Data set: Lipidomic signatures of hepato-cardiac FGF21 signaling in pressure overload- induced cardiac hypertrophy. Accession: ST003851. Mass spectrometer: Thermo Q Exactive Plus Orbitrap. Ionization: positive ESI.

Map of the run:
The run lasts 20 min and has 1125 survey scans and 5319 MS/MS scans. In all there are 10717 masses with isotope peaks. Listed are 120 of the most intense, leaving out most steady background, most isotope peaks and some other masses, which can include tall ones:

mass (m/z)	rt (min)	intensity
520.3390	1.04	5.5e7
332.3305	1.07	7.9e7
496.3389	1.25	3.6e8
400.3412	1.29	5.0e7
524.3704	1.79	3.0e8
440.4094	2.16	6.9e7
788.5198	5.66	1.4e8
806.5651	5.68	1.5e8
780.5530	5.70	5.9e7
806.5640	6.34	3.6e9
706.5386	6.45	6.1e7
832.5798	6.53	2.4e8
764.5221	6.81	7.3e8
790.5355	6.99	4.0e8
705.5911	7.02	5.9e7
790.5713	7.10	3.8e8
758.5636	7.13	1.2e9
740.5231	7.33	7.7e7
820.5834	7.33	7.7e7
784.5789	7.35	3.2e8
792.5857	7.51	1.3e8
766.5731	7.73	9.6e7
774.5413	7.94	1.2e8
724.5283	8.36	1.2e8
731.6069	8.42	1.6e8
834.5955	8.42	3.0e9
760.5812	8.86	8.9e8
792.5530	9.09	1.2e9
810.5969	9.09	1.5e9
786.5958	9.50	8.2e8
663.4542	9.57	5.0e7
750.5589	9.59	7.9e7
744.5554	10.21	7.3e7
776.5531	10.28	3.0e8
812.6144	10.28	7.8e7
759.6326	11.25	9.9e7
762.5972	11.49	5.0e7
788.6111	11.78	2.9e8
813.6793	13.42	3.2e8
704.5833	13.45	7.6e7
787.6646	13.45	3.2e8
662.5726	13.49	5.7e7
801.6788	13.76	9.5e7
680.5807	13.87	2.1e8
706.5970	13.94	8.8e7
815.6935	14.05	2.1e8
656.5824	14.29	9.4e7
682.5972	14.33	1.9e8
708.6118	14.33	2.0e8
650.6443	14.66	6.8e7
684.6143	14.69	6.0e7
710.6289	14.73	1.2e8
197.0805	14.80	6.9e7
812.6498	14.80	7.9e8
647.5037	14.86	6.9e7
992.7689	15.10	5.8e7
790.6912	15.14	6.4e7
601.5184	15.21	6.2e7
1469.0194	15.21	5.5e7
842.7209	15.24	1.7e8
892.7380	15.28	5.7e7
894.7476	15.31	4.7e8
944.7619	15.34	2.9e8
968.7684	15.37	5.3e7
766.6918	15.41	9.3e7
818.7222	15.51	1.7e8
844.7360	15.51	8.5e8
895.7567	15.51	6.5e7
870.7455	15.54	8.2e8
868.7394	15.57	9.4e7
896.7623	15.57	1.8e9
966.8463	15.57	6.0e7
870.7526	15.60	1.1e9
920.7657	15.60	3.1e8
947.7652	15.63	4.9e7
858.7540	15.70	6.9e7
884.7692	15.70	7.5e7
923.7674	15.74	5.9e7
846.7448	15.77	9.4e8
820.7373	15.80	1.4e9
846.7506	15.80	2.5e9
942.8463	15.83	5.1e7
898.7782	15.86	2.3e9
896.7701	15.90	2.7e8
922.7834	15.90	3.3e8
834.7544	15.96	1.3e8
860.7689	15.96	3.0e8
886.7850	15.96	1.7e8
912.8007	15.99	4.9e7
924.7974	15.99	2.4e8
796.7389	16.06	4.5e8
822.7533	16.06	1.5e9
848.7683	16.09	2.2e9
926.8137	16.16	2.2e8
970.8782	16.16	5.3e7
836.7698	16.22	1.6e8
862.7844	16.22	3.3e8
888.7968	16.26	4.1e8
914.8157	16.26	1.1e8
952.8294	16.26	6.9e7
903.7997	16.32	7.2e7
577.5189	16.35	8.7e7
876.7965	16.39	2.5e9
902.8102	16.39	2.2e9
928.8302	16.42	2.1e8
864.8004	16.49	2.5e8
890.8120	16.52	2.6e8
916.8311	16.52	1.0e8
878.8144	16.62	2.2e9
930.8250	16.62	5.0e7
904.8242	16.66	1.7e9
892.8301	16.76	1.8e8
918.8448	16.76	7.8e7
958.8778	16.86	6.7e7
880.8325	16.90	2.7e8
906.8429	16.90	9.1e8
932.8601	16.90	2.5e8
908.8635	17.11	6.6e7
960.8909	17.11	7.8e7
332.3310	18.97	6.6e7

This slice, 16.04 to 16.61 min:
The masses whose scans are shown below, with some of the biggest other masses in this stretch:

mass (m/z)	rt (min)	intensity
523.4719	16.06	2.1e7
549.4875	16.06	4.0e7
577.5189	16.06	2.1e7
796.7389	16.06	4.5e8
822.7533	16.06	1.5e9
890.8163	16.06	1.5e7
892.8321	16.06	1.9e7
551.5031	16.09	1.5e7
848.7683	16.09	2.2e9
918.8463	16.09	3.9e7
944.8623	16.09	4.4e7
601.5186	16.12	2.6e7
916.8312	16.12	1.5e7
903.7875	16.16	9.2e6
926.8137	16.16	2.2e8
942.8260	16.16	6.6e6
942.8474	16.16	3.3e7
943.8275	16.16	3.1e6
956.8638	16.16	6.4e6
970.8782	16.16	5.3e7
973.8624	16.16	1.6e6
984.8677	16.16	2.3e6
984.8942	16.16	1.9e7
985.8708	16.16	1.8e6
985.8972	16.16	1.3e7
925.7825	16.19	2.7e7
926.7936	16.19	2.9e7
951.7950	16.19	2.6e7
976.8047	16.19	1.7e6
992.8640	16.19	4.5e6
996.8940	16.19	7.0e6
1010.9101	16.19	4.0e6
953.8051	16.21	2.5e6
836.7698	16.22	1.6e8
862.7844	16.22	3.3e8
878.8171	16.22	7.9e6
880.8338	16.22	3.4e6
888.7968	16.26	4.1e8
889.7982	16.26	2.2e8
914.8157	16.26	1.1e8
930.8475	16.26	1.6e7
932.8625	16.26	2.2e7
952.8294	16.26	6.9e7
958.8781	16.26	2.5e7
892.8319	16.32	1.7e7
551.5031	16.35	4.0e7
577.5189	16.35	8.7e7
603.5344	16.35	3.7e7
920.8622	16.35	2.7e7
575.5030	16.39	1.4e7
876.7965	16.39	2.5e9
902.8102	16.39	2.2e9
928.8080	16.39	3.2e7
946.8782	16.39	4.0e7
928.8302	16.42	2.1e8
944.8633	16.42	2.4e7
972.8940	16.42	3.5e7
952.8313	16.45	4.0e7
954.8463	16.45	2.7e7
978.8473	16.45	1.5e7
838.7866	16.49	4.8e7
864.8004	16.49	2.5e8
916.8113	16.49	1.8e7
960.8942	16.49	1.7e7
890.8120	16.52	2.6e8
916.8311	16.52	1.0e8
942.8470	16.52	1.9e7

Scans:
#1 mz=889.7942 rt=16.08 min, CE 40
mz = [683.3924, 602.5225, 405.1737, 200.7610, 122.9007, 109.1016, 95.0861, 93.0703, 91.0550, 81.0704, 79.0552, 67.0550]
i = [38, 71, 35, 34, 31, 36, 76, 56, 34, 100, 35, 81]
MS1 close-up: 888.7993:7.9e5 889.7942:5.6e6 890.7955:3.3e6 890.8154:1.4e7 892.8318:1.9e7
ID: Ion formula probably C55H105N2O6+. Another ion of the same compound would help confirm this.
Peak formulas, by exact mass:
- 109.1016 = C8H13+
- 95.0861 = C7H11+
- 93.0703 = C7H9+
- 91.0550 = C7H7+
- 81.0704 = C6H9+
- 79.0552 = C6H7+
- 67.0550 = C5H7+

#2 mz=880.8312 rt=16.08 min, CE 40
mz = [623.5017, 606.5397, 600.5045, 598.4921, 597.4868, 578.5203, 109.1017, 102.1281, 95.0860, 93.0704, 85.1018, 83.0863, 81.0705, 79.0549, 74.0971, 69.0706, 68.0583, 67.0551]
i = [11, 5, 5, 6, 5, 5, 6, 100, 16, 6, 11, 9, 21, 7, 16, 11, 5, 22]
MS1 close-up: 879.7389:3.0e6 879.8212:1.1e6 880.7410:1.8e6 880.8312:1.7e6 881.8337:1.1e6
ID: Fragments with one fitting formula: 109.1017 C8H13+, 102.1281 C6H16N+, 95.0860 C7H11+, 93.0704 C7H9+, 85.1018 C6H13+, 83.0863 C6H11+, 81.0705 C6H9+, 79.0549 C6H7+, 74.0971 C4H12N+, 69.0706 C5H9+, 67.0551 C5H7+. Formula: undetermined. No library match. The spectrum may be mixed.

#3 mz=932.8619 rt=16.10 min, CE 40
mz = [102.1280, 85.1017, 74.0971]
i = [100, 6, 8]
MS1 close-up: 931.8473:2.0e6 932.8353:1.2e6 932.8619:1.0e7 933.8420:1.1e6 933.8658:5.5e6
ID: Ion formula probably C59H114NO6+.
Peak formulas, by exact mass:
- 85.1017 = C6H13+

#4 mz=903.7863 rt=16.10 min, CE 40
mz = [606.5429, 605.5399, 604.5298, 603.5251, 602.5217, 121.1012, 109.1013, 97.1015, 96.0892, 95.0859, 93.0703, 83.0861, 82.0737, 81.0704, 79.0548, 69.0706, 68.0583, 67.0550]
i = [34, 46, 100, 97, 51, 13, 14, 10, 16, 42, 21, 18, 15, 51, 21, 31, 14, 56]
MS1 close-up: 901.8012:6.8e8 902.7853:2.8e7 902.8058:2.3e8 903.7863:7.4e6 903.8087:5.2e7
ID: Fragments with one fitting formula: 121.1012 C9H13+, 109.1013 C8H13+, 97.1015 C7H13+, 95.0859 C7H11+, 93.0703 C7H9+, 83.0861 C6H11+, 81.0704 C6H9+, 79.0548 C6H7+, 69.0706 C5H9+, 67.0550 C5H7+. Formula: undetermined. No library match. The spectrum may be mixed.

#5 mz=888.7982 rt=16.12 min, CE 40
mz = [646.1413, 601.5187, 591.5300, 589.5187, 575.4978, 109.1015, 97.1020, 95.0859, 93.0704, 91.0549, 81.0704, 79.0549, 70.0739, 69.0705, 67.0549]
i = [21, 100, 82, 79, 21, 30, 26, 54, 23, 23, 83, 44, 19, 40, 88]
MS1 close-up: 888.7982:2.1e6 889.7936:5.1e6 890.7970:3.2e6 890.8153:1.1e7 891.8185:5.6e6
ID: Fragments with one fitting formula: 109.1015 C8H13+, 97.1020 C7H13+, 95.0859 C7H11+, 93.0704 C7H9+, 91.0549 C7H7+, 81.0704 C6H9+, 79.0549 C6H7+, 69.0705 C5H9+, 67.0549 C5H7+. Commonly read as 91.0549 (benzyl or tropylium), though other structures fit. Formula: undetermined. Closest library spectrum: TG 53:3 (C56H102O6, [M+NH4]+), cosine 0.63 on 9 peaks; too weak to name it. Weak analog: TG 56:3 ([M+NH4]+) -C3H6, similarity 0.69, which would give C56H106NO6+.

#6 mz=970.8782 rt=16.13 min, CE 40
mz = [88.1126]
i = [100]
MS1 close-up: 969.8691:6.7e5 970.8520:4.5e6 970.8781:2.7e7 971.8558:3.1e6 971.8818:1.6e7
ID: Ion formula probably C62H116NO6+. This scan alone may not settle the call.

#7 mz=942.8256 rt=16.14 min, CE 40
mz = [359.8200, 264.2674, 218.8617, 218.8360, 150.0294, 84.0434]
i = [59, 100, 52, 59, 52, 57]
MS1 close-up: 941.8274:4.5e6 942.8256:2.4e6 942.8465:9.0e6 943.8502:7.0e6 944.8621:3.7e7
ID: Ion formula probably C60H110NO6+. The selected precursor is its M+2 isotope peak. The spectrum may be mixed.

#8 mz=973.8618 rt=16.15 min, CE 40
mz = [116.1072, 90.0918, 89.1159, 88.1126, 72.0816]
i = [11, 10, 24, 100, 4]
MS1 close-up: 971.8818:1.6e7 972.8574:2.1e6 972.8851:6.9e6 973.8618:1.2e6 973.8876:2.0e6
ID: Fragments with one fitting formula: 90.0918 C4H12NO+, 88.1126 C5H14N+. Formula: undetermined. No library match. The spectrum may be mixed.

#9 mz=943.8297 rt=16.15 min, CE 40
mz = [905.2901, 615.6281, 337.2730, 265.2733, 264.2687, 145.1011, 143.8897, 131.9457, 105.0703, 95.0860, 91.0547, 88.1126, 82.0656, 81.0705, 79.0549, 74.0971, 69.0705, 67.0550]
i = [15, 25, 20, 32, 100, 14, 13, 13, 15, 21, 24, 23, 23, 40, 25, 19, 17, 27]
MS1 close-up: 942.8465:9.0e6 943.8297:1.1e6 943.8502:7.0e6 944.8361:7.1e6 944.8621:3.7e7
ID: Fragments with one fitting formula: 145.1011 C11H13+, 105.0703 C8H9+, 95.0860 C7H11+, 91.0547 C7H7+, 88.1126 C5H14N+, 82.0656 C5H8N+, 81.0705 C6H9+, 79.0549 C6H7+, 74.0971 C4H12N+, 69.0705 C5H9+, 67.0550 C5H7+. Commonly read as 91.0547 (benzyl or tropylium), though other structures fit. Formula: undetermined. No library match. The spectrum may be mixed.

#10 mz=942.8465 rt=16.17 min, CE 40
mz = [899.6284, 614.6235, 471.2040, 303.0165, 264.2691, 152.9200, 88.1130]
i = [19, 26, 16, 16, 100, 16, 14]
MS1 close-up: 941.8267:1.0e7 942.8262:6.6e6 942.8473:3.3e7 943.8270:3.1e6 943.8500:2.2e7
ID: Ion formula probably C60H112NO6+. This scan alone may not settle the call.
Peak formulas, by exact mass:
- 614.6235 = C42H80NO+
- 264.2691 = C18H34N+

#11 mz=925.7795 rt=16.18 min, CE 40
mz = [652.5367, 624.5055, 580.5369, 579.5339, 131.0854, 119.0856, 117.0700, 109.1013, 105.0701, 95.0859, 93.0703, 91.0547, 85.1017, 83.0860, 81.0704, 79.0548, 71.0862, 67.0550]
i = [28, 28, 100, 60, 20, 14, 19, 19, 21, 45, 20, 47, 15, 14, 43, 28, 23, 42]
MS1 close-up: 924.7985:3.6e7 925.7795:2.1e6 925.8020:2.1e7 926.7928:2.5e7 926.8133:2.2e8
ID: Fragments with one fitting formula: 131.0854 C10H11+, 119.0856 C9H11+, 117.0700 C9H9+, 109.1013 C8H13+, 105.0701 C8H9+, 95.0859 C7H11+, 93.0703 C7H9+, 91.0547 C7H7+, 85.1017 C6H13+, 83.0860 C6H11+, 81.0704 C6H9+, 79.0548 C6H7+, 71.0862 C5H11+, 67.0550 C5H7+. Commonly read as 91.0547 (benzyl or tropylium), though other structures fit. Formula: undetermined. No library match. The spectrum may be mixed.

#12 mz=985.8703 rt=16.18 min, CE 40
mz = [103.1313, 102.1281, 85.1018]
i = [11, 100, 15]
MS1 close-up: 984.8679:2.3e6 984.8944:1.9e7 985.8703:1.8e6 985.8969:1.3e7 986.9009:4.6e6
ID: Fragments with one fitting formula: 102.1281 C6H16N+, 85.1018 C6H13+. Formula: undetermined. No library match. The spectrum may be mixed.

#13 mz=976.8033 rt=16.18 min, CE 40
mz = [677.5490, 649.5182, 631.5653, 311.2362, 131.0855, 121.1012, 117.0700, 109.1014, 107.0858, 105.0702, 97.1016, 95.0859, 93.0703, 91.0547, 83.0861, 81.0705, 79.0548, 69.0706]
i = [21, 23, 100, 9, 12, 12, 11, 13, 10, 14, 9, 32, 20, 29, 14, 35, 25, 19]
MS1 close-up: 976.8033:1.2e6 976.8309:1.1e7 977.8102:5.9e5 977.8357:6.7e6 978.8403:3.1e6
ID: Fragments with one fitting formula: 131.0855 C10H11+, 121.1012 C9H13+, 117.0700 C9H9+, 109.1014 C8H13+, 107.0858 C8H11+, 105.0702 C8H9+, 97.1016 C7H13+, 95.0859 C7H11+, 93.0703 C7H9+, 91.0547 C7H7+, 83.0861 C6H11+, 81.0705 C6H9+, 79.0548 C6H7+, 69.0706 C5H9+. Commonly read as 91.0547 (benzyl or tropylium), though other structures fit. Formula: undetermined. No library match. The spectrum may be mixed.

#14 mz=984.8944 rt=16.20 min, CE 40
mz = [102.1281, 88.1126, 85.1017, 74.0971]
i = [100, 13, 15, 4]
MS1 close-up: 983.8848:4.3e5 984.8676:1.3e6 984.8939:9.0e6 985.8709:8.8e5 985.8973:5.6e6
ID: Ion formula probably C63H118NO6+.
Peak formulas, by exact mass:
- 85.1017 = C6H13+

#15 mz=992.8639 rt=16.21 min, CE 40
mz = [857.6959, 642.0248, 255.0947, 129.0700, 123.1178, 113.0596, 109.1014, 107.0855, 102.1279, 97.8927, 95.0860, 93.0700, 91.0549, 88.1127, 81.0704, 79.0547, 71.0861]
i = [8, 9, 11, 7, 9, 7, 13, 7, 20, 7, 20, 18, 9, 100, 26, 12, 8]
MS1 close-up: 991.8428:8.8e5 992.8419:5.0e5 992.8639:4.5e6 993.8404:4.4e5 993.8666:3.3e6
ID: Ion formula probably C64H114NO6+.
Peak formulas, by exact mass:
- 129.0700 = C10H9+
- 123.1178 = C9H15+
- 113.0596 = C6H9O2+
- 109.1014 = C8H13+
- 107.0855 = C8H11+
- 95.0860 = C7H11+
- 93.0700 = C7H9+
- 91.0549 = C7H7+
- 81.0704 = C6H9+
- 79.0547 = C6H7+
- 71.0861 = C5H11+

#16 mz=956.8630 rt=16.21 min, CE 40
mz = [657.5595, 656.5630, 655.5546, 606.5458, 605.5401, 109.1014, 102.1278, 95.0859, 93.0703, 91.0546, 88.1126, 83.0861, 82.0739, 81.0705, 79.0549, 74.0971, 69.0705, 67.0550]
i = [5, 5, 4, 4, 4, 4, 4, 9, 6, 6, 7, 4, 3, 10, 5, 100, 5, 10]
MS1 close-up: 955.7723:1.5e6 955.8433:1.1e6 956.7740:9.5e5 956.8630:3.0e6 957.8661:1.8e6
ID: Ion formula probably C61H114NO6+. This scan alone may not settle the call.
Peak formulas, by exact mass:
- 656.5630 = C42H74NO4+
- 606.5458 = C38H72NO4+
- 95.0859 = C7H11+
- 93.0703 = C7H9+
- 91.0546 = C7H7+
- 81.0705 = C6H9+
- 79.0549 = C6H7+
- 69.0705 = C5H9+
- 67.0550 = C5H7+

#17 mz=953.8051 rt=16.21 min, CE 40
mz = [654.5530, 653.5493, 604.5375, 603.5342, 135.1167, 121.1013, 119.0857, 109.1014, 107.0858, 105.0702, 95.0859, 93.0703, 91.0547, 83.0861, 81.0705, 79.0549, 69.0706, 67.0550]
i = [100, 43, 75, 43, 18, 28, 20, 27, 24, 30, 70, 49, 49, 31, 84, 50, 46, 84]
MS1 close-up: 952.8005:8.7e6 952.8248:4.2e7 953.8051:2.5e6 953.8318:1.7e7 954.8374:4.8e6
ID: Fragments with one fitting formula: 135.1167 C10H15+, 121.1013 C9H13+, 119.0857 C9H11+, 109.1014 C8H13+, 107.0858 C8H11+, 105.0702 C8H9+, 95.0859 C7H11+, 93.0703 C7H9+, 91.0547 C7H7+, 83.0861 C6H11+, 81.0705 C6H9+, 79.0549 C6H7+, 69.0706 C5H9+, 67.0550 C5H7+. Commonly read as 91.0547 (benzyl or tropylium), though other structures fit. Formula: undetermined. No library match. The spectrum may be mixed.

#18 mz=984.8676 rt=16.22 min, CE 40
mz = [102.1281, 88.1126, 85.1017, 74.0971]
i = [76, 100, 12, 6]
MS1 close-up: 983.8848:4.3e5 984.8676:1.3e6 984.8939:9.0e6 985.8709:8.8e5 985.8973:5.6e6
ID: Fragments with one fitting formula: 102.1281 C6H16N+, 88.1126 C5H14N+, 85.1017 C6H13+, 74.0971 C4H12N+. Formula: undetermined. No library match. The spectrum may be mixed.

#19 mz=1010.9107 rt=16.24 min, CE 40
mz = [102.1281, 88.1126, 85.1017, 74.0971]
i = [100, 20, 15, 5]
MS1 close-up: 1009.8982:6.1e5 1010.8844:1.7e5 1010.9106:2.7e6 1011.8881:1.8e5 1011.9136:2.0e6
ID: Fragments with one fitting formula: 102.1281 C6H16N+, 88.1126 C5H14N+, 85.1017 C6H13+, 74.0971 C4H12N+. Formula: undetermined. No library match.

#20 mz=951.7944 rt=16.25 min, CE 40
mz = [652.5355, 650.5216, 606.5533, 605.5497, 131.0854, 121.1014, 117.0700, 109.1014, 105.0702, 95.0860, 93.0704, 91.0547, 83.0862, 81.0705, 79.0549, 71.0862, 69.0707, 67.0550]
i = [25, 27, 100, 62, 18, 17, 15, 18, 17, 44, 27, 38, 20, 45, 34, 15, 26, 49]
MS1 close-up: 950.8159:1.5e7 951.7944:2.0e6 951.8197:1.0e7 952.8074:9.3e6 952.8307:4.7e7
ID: Fragments with one fitting formula: 131.0854 C10H11+, 121.1014 C9H13+, 117.0700 C9H9+, 109.1014 C8H13+, 105.0702 C8H9+, 95.0860 C7H11+, 93.0704 C7H9+, 91.0547 C7H7+, 83.0862 C6H11+, 81.0705 C6H9+, 79.0549 C6H7+, 71.0862 C5H11+, 69.0707 C5H9+, 67.0550 C5H7+. Commonly read as 91.0547 (benzyl or tropylium), though other structures fit. Formula: undetermined. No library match. The spectrum may be mixed.

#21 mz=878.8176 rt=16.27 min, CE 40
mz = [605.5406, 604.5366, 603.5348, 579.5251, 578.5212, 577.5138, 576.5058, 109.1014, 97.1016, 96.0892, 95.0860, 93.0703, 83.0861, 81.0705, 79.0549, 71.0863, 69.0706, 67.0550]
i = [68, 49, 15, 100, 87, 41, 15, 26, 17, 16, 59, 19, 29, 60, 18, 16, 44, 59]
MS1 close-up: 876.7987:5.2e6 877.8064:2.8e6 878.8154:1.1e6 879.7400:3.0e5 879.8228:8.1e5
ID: Ion formula probably C55H108NO6+. This scan alone may not settle the call.
Peak formulas, by exact mass:
- 605.5406 = C38H71NO4+•
- 109.1014 = C8H13+
- 97.1016 = C7H13+
- 95.0860 = C7H11+
- 93.0703 = C7H9+
- 83.0861 = C6H11+
- 81.0705 = C6H9+
- 79.0549 = C6H7+
- 71.0863 = C5H11+
- 69.0706 = C5H9+
- 67.0550 = C5H7+

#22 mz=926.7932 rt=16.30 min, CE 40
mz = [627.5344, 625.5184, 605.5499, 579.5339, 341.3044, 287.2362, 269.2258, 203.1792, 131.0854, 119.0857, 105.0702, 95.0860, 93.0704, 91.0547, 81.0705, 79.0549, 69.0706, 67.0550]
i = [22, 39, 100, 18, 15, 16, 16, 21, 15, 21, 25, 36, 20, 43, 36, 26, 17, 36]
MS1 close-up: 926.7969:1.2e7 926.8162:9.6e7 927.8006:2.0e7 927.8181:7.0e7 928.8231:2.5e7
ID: Fragments with one fitting formula: 131.0854 C10H11+, 119.0857 C9H11+, 105.0702 C8H9+, 95.0860 C7H11+, 93.0704 C7H9+, 91.0547 C7H7+, 81.0705 C6H9+, 79.0549 C6H7+, 69.0706 C5H9+, 67.0550 C5H7+. Commonly read as 91.0547 (benzyl or tropylium), though other structures fit. Formula: undetermined. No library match. The spectrum may be mixed.

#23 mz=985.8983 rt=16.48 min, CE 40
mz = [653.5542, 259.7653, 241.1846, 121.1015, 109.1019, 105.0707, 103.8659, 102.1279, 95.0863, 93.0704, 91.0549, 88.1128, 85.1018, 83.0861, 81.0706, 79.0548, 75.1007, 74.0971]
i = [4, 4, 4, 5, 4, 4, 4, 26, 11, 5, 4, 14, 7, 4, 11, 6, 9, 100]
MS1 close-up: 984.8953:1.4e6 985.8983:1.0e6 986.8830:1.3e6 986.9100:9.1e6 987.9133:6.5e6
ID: The ion is C63H118NO6+. Likely class: Glycerolipids. The selected precursor is its M+1 isotope peak.

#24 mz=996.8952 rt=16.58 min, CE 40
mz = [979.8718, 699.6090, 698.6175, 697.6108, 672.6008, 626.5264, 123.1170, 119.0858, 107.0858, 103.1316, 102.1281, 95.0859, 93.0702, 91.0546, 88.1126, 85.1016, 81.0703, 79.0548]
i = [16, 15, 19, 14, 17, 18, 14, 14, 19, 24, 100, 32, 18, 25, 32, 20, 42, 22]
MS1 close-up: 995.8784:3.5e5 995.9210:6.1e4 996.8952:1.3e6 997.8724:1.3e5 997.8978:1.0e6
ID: Ion formula probably C64H118NO6+. This scan alone may not settle the call.
Peak formulas, by exact mass:
- 979.8718 = C64H115O6+ (loss of NH3)
- 697.6108 = C46H81O4+
- 626.5264 = C41H70O4+•
- 123.1170 = C9H15+
- 119.0858 = C9H11+
- 107.0858 = C8H11+
- 95.0859 = C7H11+
- 93.0702 = C7H9+
- 91.0546 = C7H7+
- 85.1016 = C6H13+
- 81.0703 = C6H9+
- 79.0548 = C6H7+

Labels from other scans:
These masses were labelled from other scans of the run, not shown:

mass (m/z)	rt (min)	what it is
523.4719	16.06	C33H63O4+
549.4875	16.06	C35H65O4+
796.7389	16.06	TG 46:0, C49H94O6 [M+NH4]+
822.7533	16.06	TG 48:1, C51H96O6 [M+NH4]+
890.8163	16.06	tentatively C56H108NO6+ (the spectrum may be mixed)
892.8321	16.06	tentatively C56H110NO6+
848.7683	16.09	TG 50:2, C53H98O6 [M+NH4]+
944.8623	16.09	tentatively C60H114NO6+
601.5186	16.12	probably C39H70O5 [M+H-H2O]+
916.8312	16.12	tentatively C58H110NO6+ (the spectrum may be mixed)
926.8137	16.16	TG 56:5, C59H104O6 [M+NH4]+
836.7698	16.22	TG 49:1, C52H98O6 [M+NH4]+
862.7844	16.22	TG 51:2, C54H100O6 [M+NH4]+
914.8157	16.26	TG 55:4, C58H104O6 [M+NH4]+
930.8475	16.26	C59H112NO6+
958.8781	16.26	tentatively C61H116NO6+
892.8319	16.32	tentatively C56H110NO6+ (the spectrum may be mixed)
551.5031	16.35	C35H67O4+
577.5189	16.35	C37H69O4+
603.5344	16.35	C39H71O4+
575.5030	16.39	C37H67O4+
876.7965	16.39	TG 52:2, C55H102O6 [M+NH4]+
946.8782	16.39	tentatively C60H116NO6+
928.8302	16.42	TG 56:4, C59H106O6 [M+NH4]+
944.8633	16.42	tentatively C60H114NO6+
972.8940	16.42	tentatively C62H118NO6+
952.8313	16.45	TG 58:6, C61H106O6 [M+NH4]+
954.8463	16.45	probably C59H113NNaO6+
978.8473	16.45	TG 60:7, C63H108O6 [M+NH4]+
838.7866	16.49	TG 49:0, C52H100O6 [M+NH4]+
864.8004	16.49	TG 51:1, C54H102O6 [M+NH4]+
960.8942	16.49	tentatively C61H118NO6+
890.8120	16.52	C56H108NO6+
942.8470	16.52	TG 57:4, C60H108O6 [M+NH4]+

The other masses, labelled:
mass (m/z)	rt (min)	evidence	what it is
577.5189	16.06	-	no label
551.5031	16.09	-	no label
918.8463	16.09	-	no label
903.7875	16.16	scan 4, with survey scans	probably an isotope peak of 900.7938
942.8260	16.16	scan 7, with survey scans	probably an isotope peak of 941.8273
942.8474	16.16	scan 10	tentatively C60H112NO6+
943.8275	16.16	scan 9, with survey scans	probably an isotope peak of 941.8273
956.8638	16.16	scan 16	tentatively C61H114NO6+
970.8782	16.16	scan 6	tentatively C62H116NO6+
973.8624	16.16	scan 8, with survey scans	probably an isotope peak of 970.8522
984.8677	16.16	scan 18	no label
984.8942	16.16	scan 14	tentatively C63H118NO6+
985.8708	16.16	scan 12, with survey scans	probably an isotope peak of 984.8677
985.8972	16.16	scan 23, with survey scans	probably an isotope peak of 984.8942
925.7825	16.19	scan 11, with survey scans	probably an isotope peak of 924.7811
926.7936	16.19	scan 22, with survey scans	probably an isotope peak of 924.7991
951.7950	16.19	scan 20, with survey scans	probably an isotope peak of 950.7927
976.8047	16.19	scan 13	no label
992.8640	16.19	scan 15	tentatively C64H114NO6+
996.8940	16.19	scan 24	tentatively C64H118NO6+
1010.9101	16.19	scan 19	no label
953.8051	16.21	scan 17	no label
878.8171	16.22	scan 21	tentatively C55H108NO6+
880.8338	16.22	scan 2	no label
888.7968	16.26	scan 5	no label
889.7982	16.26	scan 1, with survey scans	probably an isotope peak of 888.7968, and not the ion that its scan alone suggests
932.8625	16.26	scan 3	tentatively C59H114NO6+
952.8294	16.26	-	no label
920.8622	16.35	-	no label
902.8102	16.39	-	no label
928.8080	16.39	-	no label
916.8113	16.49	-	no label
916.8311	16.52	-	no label